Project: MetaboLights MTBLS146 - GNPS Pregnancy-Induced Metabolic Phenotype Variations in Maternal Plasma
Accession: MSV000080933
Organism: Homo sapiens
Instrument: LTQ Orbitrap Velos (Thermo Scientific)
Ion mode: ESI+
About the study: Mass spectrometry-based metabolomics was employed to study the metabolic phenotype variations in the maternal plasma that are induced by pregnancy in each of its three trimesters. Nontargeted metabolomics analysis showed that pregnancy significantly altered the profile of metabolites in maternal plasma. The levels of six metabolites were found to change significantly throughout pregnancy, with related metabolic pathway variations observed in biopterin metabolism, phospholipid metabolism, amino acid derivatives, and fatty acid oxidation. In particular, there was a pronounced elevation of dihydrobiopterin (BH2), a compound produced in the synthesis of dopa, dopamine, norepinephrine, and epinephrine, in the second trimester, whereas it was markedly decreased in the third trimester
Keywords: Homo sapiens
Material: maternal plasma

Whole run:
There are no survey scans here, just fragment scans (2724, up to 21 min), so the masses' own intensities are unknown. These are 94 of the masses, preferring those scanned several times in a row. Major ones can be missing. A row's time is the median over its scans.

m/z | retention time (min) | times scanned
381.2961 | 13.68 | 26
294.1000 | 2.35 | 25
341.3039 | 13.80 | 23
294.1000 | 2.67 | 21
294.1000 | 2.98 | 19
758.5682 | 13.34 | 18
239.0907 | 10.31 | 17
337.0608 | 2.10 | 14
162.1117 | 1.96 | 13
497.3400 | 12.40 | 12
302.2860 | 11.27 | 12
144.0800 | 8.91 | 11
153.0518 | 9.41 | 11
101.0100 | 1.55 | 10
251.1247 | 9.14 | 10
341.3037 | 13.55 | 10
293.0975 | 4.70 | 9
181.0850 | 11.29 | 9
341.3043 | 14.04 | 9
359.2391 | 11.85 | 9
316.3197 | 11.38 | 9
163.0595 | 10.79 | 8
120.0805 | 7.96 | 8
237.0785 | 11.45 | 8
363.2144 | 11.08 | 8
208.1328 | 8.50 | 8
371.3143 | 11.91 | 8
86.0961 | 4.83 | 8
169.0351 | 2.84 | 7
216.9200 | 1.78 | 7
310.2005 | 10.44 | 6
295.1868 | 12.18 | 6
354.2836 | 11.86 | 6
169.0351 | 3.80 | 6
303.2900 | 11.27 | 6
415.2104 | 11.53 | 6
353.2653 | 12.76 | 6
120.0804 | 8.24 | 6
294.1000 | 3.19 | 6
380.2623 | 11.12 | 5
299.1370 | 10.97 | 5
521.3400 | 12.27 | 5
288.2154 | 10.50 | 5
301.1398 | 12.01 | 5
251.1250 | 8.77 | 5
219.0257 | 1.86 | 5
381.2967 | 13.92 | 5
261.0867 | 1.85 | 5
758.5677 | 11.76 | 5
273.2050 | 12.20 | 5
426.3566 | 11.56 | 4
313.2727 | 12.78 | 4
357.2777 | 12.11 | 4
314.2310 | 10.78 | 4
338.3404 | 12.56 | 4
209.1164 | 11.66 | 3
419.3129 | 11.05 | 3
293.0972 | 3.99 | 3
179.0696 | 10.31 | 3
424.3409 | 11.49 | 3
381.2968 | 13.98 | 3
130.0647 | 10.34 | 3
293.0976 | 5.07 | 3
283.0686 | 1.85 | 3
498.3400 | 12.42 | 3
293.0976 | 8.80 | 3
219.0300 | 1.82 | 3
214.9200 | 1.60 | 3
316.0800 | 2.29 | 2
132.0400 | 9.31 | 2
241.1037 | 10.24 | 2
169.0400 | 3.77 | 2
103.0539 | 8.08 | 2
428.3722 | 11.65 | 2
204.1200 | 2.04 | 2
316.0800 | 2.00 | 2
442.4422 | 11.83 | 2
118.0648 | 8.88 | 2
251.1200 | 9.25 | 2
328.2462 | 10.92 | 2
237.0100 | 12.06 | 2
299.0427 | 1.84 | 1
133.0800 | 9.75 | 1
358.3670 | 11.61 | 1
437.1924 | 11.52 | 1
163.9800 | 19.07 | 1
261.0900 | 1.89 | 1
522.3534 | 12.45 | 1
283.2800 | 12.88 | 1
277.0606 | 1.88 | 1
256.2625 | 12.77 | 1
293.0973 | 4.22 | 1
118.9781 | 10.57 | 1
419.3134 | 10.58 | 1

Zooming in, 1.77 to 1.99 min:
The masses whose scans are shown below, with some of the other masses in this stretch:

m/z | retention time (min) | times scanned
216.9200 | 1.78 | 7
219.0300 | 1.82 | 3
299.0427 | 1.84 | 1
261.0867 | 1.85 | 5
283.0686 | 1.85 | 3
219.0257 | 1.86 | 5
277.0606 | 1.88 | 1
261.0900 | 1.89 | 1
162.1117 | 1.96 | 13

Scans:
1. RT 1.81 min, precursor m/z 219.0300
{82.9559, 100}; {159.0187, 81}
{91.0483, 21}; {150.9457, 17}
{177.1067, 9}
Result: Likely inorganic or metal-containing ion. This scan alone may not settle the call.

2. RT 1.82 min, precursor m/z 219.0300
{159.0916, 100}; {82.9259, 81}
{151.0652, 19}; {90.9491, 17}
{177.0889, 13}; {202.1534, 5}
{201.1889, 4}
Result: Likely inorganic or metal-containing ion. This scan alone may not settle the call.

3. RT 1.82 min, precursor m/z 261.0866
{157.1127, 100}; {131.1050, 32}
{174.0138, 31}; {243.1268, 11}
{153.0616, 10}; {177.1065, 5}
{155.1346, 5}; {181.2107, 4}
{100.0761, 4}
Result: Ion formula C8H18N2NaO4S+; adduct and structure open. This scan alone may not settle the call. Much of the strong signal is not assigned to this ion.

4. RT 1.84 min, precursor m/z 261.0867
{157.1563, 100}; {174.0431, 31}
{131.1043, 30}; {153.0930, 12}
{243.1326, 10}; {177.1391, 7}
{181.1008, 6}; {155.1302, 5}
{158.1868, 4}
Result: Ion formula C8H18N2NaO4S+; adduct and structure open. This scan alone may not settle the call. Much of the strong signal is not assigned to this ion.

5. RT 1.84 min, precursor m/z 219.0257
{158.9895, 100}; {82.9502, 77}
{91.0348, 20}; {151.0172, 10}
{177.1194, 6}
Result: Likely inorganic or metal-containing ion. This scan alone may not settle the call.

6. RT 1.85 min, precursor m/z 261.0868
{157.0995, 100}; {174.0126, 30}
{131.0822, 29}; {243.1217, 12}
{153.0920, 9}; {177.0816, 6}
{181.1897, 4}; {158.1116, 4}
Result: Ion formula C8H18N2NaO4S+; adduct and structure open. This scan alone may not settle the call.

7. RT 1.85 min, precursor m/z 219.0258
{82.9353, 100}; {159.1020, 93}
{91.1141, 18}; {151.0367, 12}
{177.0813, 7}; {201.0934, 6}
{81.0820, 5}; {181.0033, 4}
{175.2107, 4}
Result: Likely inorganic or metal-containing ion. This scan alone may not settle the call.

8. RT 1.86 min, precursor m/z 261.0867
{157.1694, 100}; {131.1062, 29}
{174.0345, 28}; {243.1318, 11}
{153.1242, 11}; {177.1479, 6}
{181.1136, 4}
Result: Ion formula C8H18N2NaO4S+; adduct and structure open. This scan alone may not settle the call. Much of the strong signal is not assigned to this ion.

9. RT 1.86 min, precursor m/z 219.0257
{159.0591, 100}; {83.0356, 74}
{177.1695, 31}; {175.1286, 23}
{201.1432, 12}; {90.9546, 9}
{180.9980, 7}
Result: Likely inorganic or metal-containing ion. This scan alone may not settle the call.

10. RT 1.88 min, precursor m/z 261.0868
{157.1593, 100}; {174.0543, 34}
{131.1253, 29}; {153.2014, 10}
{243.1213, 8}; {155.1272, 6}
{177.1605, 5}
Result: Ion formula C8H18N2NaO4S+; adduct and structure open. This scan alone may not settle the call. Much of the strong signal is not assigned to this ion.

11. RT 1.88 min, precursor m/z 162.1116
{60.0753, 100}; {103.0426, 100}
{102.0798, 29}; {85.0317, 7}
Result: Best ion formula, uncertain: C7H16NO3+. Much of the strong signal is not assigned to this ion.

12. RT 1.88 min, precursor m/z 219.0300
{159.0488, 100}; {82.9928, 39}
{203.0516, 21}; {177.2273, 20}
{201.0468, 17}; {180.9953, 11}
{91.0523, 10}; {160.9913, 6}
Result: Likely inorganic or metal-containing ion. This scan alone may not settle the call.

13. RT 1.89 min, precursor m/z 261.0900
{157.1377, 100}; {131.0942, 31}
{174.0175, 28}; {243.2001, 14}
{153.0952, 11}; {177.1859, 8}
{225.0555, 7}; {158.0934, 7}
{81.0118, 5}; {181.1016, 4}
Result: Ion formula C8H18N2NaO4S+; adduct and structure open. This scan alone may not settle the call. Much of the strong signal is not assigned to this ion.

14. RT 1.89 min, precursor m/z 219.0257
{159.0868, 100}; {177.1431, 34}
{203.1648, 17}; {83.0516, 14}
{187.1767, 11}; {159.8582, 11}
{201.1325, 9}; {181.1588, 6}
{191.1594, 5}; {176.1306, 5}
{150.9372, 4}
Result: Likely inorganic or metal-containing ion. This scan alone may not settle the call.

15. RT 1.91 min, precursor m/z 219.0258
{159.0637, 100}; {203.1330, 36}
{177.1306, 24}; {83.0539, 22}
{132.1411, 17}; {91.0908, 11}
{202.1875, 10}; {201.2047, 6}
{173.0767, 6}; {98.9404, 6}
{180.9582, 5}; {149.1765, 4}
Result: Likely inorganic or metal-containing ion. This scan alone may not settle the call.

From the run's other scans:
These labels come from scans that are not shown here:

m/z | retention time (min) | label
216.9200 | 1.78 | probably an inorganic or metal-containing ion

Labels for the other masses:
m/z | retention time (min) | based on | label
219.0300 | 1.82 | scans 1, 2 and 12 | probably an inorganic or metal-containing ion
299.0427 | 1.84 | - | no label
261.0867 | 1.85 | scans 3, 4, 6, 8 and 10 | probably C8H18N2NaO4S+ (the spectrum may be mixed)
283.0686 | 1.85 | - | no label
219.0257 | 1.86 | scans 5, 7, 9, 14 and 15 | probably an inorganic or metal-containing ion
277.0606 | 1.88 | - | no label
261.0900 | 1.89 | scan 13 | probably C8H18N2NaO4S+ (the spectrum may be mixed)
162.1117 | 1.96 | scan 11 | tentatively C7H16NO3+ (the spectrum may be mixed)